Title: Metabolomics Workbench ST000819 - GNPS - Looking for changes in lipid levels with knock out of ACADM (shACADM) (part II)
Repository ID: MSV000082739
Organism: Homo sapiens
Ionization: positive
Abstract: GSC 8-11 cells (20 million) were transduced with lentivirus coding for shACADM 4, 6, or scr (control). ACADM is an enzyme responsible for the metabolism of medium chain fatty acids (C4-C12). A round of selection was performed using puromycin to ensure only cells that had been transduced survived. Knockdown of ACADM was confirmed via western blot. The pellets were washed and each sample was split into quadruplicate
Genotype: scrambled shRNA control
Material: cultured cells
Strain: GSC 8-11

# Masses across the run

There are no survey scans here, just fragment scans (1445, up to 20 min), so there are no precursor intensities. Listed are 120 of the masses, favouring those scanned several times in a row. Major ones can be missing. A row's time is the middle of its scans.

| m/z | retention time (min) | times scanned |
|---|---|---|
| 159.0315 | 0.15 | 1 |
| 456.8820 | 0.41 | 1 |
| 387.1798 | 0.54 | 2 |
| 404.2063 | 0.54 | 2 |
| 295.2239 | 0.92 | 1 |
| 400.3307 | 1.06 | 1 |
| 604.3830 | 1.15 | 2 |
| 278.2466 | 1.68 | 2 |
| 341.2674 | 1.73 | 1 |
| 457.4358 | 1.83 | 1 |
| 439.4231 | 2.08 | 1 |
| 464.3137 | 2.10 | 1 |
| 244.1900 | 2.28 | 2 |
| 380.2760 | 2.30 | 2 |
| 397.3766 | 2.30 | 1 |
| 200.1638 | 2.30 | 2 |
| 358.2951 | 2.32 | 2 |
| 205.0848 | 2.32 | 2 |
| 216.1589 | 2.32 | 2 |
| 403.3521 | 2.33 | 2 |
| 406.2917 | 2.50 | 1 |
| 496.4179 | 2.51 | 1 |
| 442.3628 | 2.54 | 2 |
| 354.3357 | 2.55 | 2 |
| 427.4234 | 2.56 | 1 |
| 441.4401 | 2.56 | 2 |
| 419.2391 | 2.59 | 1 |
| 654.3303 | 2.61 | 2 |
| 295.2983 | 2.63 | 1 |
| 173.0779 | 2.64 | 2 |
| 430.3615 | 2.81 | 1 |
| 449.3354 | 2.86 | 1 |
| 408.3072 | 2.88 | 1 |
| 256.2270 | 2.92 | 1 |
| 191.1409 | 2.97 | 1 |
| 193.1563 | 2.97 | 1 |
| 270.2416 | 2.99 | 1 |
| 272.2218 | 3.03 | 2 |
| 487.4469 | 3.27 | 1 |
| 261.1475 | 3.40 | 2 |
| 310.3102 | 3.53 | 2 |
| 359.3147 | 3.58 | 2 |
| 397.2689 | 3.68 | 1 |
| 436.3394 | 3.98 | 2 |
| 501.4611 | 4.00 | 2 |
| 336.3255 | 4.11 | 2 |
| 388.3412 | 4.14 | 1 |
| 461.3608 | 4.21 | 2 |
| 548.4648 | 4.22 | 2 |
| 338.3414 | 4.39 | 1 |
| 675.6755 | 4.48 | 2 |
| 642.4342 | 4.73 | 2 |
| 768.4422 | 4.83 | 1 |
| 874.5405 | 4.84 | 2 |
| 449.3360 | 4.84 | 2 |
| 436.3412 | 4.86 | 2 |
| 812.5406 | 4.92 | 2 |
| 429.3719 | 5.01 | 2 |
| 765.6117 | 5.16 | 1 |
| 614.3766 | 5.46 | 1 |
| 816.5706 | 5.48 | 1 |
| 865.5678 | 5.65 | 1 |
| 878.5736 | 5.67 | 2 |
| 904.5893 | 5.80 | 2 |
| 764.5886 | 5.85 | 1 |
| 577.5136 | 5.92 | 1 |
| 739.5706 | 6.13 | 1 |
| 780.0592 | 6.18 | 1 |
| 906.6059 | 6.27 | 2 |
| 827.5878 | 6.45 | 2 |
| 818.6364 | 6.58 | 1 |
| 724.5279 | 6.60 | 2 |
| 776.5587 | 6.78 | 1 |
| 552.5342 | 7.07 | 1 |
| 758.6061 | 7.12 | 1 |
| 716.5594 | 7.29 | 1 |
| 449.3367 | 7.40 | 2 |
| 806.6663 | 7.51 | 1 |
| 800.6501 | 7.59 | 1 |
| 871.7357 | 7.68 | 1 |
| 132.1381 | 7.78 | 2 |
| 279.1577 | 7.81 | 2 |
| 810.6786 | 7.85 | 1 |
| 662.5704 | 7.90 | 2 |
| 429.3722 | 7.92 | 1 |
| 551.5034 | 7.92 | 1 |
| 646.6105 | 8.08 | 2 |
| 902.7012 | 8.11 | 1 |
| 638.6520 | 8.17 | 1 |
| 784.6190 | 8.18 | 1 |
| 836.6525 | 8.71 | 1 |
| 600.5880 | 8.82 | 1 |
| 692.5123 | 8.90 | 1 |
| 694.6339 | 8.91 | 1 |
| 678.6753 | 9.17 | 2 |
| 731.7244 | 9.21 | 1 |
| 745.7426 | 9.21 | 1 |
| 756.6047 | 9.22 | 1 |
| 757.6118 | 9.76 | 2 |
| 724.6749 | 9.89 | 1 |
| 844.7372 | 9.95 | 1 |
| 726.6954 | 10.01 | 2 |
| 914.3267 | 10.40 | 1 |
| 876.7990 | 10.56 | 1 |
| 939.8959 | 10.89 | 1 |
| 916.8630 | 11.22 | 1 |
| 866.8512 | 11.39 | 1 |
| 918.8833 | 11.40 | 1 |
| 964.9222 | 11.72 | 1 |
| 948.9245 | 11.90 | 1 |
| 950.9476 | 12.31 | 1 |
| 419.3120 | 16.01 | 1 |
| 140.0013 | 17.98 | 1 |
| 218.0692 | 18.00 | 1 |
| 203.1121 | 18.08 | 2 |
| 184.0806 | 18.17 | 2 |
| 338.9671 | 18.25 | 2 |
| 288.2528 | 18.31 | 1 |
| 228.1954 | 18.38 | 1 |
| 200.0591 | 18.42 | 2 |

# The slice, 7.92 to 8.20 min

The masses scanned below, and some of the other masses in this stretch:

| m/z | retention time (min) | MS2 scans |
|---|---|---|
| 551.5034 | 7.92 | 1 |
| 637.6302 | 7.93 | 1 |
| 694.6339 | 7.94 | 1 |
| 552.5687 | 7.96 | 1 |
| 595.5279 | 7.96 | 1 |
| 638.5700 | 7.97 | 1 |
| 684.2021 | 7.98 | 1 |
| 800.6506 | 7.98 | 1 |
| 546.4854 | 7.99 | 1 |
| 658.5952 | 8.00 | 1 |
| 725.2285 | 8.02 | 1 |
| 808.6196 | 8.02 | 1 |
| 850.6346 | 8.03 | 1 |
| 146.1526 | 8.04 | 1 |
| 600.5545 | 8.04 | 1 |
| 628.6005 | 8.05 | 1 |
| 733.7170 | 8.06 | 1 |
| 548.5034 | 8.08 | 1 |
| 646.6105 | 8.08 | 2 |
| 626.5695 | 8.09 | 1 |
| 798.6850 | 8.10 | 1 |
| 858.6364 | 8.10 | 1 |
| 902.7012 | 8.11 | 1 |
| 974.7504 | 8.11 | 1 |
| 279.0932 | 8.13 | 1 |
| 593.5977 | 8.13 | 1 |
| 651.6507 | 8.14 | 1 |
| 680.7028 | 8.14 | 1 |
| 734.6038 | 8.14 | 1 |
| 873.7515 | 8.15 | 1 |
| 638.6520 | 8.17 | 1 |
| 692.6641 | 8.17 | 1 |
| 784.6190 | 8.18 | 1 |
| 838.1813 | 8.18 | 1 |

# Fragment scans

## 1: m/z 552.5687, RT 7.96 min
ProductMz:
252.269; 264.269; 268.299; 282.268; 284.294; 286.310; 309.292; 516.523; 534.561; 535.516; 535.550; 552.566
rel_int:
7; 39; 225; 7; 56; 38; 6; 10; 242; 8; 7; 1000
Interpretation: C36H74NO2+; most likely C36H73NO2 as [M+H]+. No structure assigned. Estimated probability 0.98.
Peaks: 552.566 C36H74NO2+ (precursor) | 534.561 C36H72NO+ (H2O lost) | 286.310 C18H40NO+ | 284.294 C18H38NO+ | 268.299 C18H38N+ | 264.269 C18H34N+

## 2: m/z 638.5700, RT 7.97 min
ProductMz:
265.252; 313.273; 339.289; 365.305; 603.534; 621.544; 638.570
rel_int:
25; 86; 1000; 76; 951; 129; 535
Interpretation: Lipid: DG 18:1_18:1 (C39H72O5, [M+NH4]+).
Peaks: 638.570 C39H76NO5+ (precursor) | 621.544 C39H73O5+ (NH3 lost) | 603.534 C39H71O4+ (H2O + NH3 lost) | 365.305 C23H41O3+ | 339.289 C21H39O3+ | 313.273 C19H37O3+

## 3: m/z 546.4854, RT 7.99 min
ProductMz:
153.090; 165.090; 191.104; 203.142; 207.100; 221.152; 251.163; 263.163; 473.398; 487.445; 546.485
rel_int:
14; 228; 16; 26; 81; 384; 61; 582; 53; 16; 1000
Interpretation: The ion is C35H64NO3+. Estimated probability 0.99. Likely class: Prenol lipids.
Peaks: 546.485 C35H64NO3+ (precursor) | 473.398 C31H53O3+ (C4H11N lost) | 263.163 C16H23O3+ | 251.163 C15H23O3+ | 221.152 C14H21O2+ | 207.100 C12H15O3+ | 203.142 C14H19O+ | 165.090 C10H13O2+

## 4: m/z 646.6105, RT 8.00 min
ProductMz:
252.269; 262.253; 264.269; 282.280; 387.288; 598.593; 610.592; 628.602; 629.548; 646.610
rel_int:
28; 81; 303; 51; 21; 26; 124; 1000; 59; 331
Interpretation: Fragments are those of a ceramide. Mass fits Cer 18:1;O2/24:2, C42H79NO3, as [M+H]+.
Peaks: 646.610 C42H80NO3+ (precursor) | 628.602 C42H78NO2+ (H2O lost) | 610.592 C42H76NO+ (2 H2O lost) | 282.280 C18H36NO+ | 264.269 C18H34N+ | 262.253 C18H32N+

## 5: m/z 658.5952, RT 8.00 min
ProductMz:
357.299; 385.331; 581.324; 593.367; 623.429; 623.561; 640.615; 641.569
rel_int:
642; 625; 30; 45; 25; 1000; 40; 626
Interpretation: Level 4: C39H76O6 | [M+NH4]+.
Peaks: 641.569 C39H77O6+ (NH3 lost) | 623.561 C39H75O5+ (H2O + NH3 lost) | 385.331 C23H45O4+ | 357.299 C21H41O4+

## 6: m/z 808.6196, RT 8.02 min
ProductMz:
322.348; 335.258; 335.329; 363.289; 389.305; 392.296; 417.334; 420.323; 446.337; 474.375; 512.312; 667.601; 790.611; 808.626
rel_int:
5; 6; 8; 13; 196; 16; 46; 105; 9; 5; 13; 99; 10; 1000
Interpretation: A weak lead: PE O-42:5, C47H86NO7P, [M+H]+. Estimated probability 0.57.
Peaks: 808.626 C47H87NO7P+ (precursor) | 790.611 C47H85NO6P+ (H2O lost) | 667.601 C45H79O3+ | 512.312 C27H47NO6P+ | 446.337 C24H49NO4P+ | 417.334 C27H45O3+ | 392.296 C27H38NO+ | 389.305 C25H41O3+ | 363.289 C23H39O3+ | 335.329 C23H43O+

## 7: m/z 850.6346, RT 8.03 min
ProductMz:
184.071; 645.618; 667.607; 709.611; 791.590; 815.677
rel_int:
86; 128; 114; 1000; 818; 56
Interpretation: Level 4: C49H89NO8P+.
Peaks: 791.590 C47H84O7P+ (C2H5NO lost) | 709.611 C47H81O4+ | 645.618 C43H81O3+

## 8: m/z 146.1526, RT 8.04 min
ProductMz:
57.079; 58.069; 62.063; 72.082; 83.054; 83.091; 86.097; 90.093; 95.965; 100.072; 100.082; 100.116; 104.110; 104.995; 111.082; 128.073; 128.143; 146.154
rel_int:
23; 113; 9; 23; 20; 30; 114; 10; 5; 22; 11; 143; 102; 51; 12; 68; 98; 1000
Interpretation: Tentative composition C8H20NO+. The call may need more than this one scan.

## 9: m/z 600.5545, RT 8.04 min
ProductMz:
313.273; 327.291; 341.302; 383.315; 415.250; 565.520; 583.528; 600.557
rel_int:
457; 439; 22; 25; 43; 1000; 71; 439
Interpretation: DG 16:0_17:0, C36H70O5, [M+NH4]+; diacylglycerol by its class-specific fragments.
Peaks: 600.557 C36H74NO5+ (precursor) | 583.528 C36H71O5+ (NH3 lost) | 565.520 C36H69O4+ (H2O + NH3 lost) | 327.291 C20H39O3+ | 313.273 C19H37O3+

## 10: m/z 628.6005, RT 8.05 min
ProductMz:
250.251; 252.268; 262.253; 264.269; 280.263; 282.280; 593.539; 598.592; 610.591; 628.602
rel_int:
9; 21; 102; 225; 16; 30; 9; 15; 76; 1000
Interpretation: Elutes with scan 4, and the two masses fit one molecule, C42H79NO3, as [M+H]+ there and [M+H-H2O]+ here. That would make the ion C42H78NO2+.
Peaks: 628.602 C42H78NO2+ (precursor) | 610.591 C42H76NO+ (H2O lost) | 598.592 C41H76NO+ (CH2O lost) | 282.280 C18H36NO+ | 280.263 C18H34NO+ | 264.269 C18H34N+ | 262.253 C18H32N+ | 252.268 C17H34N+

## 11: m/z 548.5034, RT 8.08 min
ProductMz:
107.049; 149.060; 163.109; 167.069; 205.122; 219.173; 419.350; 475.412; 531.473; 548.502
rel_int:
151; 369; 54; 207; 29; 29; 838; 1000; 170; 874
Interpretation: The ion is C35H66NO3+. Estimated probability 1.00.
Peaks: 548.502 C35H66NO3+ (precursor) | 531.473 C35H63O3+ (NH3 lost) | 475.412 C31H55O3+ (C4H11N lost) | 419.350 C27H47O3+ | 167.069 C9H11O3+ | 149.060 C9H9O2+ | 107.049 C7H7O+

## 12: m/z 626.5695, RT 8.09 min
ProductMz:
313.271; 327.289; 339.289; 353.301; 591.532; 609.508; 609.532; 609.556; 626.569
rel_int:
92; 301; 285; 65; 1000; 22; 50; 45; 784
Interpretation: diacylglycerol; DG 17:0_18:1; C38H72O5; [M+NH4]+.
Peaks: 626.569 C38H76NO5+ (precursor) | 591.532 C38H71O4+ (H2O + NH3 lost) | 339.289 C21H39O3+ | 327.289 C20H39O3+

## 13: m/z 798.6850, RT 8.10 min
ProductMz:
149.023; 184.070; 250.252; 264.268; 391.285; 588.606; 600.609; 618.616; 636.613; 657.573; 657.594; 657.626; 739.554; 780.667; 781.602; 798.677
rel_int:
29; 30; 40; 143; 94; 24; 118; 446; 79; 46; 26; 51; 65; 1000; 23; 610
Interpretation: C47H92NO8+; most likely C47H91NO8 as [M+H]+. No structure assigned. Estimated probability 0.97.
Peaks: 798.677 C47H92NO8+ (precursor) | 780.667 C47H90NO7+ (H2O lost) | 618.616 C41H80NO2+ | 600.609 C41H78NO+ | 391.285 C24H39O4+ | 264.268 C18H34N+ | 250.252 C17H32N+

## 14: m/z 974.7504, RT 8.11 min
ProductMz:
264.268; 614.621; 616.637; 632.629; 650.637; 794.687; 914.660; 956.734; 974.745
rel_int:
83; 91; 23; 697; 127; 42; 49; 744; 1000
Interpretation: C54H104NO13+; most likely C54H103NO13 as [M+H]+. No structure assigned. Estimated probability 1.00.
Peaks: 974.745 C54H104NO13+ (precursor) | 956.734 C54H102NO12+ (H2O lost) | 794.687 C48H92NO7+ | 632.629 C42H82NO2+ | 614.621 C42H80NO+ | 264.268 C18H34N+

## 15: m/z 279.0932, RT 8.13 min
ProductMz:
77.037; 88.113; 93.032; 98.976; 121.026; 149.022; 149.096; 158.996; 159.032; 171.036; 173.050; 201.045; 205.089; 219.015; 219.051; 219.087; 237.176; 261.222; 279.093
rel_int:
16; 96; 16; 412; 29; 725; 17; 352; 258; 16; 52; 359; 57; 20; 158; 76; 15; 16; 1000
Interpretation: The ion is C18H16OP+. Much of the strong signal is not assigned to this ion.

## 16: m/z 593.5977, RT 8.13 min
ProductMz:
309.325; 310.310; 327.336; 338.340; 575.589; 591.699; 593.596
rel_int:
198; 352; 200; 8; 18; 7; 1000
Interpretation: The ion is C38H77N2O2+. Estimated probability 1.00.
Peaks: 593.596 C38H77N2O2+ (precursor) | 575.589 C38H75N2O+ (H2O lost) | 327.336 C20H43N2O+ | 310.310 C20H40NO+ | 309.325 C20H41N2+

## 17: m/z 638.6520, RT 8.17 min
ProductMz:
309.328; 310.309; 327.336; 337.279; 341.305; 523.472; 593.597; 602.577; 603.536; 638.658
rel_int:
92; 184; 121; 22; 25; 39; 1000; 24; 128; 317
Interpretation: Ranked ion formulas (unconfirmed): C40H84N3O2+ 0.12. Mass differences fit C2H7N to 593.597.

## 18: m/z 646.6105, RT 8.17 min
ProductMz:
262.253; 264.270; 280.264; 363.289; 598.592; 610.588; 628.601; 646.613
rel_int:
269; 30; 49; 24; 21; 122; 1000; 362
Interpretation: C42H80NO3+; most likely C42H79NO3 as [M+H]+. No structure assigned. Estimated probability 0.99. Likely class: Sphingolipids.
Peaks: 646.613 C42H80NO3+ (precursor) | 628.601 C42H78NO2+ (H2O lost) | 610.588 C42H76NO+ (2 H2O lost) | 280.264 C18H34NO+ | 262.253 C18H32N+

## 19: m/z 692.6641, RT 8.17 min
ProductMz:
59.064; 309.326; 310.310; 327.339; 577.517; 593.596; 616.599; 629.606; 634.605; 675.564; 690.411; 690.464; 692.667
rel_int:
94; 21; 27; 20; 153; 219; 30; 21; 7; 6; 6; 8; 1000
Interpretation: Reads as inorganic or metal-containing ion. Estimated probability 0.80.

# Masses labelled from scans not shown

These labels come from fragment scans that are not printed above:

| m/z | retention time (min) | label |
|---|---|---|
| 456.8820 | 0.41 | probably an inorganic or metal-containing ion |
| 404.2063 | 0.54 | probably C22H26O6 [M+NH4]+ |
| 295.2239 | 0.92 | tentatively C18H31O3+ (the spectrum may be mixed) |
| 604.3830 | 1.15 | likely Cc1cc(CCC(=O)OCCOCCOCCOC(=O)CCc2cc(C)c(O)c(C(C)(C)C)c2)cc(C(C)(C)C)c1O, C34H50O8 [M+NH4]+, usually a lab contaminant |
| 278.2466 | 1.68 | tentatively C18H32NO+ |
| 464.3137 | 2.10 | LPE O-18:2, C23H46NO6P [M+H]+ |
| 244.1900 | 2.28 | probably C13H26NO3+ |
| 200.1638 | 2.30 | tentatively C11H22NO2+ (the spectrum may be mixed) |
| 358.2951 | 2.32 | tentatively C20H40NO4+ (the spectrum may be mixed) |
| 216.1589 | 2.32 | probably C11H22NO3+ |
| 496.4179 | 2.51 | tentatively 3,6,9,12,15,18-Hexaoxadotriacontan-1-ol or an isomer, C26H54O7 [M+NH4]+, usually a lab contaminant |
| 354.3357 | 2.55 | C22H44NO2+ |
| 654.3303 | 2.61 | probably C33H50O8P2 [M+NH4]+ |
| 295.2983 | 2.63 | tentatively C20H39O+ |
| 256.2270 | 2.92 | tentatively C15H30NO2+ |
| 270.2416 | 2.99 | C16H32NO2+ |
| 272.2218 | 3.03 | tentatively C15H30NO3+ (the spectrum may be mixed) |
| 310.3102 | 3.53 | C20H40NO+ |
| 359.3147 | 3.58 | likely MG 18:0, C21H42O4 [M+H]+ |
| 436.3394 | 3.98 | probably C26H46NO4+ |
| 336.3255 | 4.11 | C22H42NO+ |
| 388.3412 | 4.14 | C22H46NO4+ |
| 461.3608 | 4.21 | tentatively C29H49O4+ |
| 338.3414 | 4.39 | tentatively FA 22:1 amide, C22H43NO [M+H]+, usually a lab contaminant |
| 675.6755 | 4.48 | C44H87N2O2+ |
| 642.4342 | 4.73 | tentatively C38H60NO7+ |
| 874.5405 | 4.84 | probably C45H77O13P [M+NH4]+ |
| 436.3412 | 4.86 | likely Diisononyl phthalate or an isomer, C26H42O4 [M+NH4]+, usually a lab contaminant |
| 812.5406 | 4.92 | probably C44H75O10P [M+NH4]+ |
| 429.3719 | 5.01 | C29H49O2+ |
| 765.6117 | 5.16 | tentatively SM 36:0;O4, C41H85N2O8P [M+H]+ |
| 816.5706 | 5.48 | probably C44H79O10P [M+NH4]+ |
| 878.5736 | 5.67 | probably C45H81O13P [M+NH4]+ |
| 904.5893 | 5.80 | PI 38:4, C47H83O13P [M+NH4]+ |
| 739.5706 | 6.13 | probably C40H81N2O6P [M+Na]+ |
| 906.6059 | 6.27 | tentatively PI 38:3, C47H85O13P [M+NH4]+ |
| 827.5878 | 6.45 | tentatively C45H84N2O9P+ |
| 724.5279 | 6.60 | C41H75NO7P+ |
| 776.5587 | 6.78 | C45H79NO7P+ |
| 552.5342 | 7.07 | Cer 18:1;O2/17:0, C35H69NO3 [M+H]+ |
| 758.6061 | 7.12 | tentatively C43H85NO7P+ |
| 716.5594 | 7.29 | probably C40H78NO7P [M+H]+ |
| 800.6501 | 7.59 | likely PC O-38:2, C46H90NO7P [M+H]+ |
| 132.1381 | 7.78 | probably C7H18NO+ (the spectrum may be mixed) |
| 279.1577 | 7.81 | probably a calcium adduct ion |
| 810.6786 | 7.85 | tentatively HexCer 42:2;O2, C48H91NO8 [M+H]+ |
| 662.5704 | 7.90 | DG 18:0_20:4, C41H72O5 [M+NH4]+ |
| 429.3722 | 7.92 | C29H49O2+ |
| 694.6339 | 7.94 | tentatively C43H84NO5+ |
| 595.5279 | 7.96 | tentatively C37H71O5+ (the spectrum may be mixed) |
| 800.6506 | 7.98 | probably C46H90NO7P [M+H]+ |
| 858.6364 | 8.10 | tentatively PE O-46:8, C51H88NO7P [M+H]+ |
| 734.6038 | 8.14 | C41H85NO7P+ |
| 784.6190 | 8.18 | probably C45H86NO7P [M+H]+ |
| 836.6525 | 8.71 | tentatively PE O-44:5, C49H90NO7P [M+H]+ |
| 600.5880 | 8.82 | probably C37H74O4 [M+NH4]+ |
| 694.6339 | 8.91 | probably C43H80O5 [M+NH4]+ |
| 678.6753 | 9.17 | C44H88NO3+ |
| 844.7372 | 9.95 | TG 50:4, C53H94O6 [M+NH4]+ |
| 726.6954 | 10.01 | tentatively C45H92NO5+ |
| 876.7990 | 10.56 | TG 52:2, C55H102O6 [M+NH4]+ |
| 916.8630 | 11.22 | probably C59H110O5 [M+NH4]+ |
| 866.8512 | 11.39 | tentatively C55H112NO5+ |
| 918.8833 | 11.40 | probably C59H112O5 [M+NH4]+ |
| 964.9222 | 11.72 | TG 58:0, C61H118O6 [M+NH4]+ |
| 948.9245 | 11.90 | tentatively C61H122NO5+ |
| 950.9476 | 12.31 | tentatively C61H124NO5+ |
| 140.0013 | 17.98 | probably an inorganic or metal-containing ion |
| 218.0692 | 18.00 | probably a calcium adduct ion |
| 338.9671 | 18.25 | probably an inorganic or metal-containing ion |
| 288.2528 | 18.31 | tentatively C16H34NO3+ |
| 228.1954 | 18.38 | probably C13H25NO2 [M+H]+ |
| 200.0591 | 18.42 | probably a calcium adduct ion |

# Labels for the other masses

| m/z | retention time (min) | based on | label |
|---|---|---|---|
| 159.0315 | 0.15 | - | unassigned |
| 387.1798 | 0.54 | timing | probably [M+H]+ of the molecule that gives 404.2063 (C22H26O6) |
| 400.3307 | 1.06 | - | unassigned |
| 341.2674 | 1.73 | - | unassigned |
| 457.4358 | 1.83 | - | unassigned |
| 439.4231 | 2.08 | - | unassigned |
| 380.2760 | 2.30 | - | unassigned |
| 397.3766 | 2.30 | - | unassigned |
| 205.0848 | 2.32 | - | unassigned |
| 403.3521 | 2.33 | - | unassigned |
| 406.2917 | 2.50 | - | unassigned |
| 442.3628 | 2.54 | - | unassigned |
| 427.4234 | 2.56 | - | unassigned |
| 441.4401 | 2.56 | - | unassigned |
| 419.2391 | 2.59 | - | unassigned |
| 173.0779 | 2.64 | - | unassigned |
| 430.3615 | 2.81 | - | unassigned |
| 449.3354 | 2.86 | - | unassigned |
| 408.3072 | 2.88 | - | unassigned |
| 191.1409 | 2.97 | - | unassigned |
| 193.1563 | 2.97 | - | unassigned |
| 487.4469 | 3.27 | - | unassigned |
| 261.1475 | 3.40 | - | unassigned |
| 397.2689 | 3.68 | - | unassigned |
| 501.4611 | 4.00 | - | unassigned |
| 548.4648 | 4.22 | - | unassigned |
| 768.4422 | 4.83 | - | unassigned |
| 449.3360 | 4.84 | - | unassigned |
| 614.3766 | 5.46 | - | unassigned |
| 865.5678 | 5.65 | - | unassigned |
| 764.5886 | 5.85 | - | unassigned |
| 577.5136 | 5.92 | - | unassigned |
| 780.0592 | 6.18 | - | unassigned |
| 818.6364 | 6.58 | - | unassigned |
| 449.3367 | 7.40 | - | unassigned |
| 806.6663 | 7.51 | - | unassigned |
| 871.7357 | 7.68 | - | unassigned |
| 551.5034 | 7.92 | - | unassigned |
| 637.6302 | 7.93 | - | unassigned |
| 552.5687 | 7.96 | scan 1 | probably C36H73NO2 [M+H]+ |
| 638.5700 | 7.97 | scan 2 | DG 18:1_18:1, C39H72O5 [M+NH4]+ |
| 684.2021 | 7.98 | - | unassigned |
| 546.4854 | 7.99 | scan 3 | C35H64NO3+ |
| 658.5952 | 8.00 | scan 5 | probably C39H76O6 [M+NH4]+ |
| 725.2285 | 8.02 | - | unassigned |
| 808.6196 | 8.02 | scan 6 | tentatively PE O-42:5, C47H86NO7P [M+H]+ |
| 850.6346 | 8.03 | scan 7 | C49H89NO8P+ |
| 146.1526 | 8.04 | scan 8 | tentatively C8H20NO+ |
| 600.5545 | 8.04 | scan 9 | DG 16:0_17:0, C36H70O5 [M+NH4]+ |
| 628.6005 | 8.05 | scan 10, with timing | probably [M+H-H2O]+ of the molecule that gives 646.6105 (Cer 18:1;O2/24:2) |
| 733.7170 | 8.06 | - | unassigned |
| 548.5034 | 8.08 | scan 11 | C35H66NO3+ |
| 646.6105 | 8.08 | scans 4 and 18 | Cer 18:1;O2/24:2, C42H79NO3 [M+H]+ |
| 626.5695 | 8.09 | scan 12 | DG 17:0_18:1, C38H72O5 [M+NH4]+ |
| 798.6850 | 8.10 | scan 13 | probably C47H91NO8 [M+H]+ |
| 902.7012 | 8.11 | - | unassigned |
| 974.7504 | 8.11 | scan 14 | probably C54H103NO13 [M+H]+ |
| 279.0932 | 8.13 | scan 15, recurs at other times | probably C18H16OP+ (the spectrum may be mixed) (perhaps background, or a peak's tail) |
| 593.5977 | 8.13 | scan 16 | C38H77N2O2+ |
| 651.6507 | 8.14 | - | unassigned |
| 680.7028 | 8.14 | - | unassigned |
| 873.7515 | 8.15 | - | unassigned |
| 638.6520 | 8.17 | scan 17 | unassigned |
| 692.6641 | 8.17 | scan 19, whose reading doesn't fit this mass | unassigned |
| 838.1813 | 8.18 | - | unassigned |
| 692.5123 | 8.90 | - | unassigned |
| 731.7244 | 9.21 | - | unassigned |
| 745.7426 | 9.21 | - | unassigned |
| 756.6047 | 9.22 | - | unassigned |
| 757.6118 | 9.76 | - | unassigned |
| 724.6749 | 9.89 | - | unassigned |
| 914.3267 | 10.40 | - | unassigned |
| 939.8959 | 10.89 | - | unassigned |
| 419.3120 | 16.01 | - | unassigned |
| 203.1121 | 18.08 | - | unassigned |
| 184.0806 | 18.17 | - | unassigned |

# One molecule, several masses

- At 0.54 min, 2 masses probably come from one molecule, C22H26O6: 404.2063 [M+NH4]+ and 387.1798 [M+H]+.
- At 8.08 min, 2 masses probably come from one molecule, Cer 18:1;O2/24:2 (C42H79NO3): 646.6105 [M+H]+ and 628.6005 [M+H-H2O]+.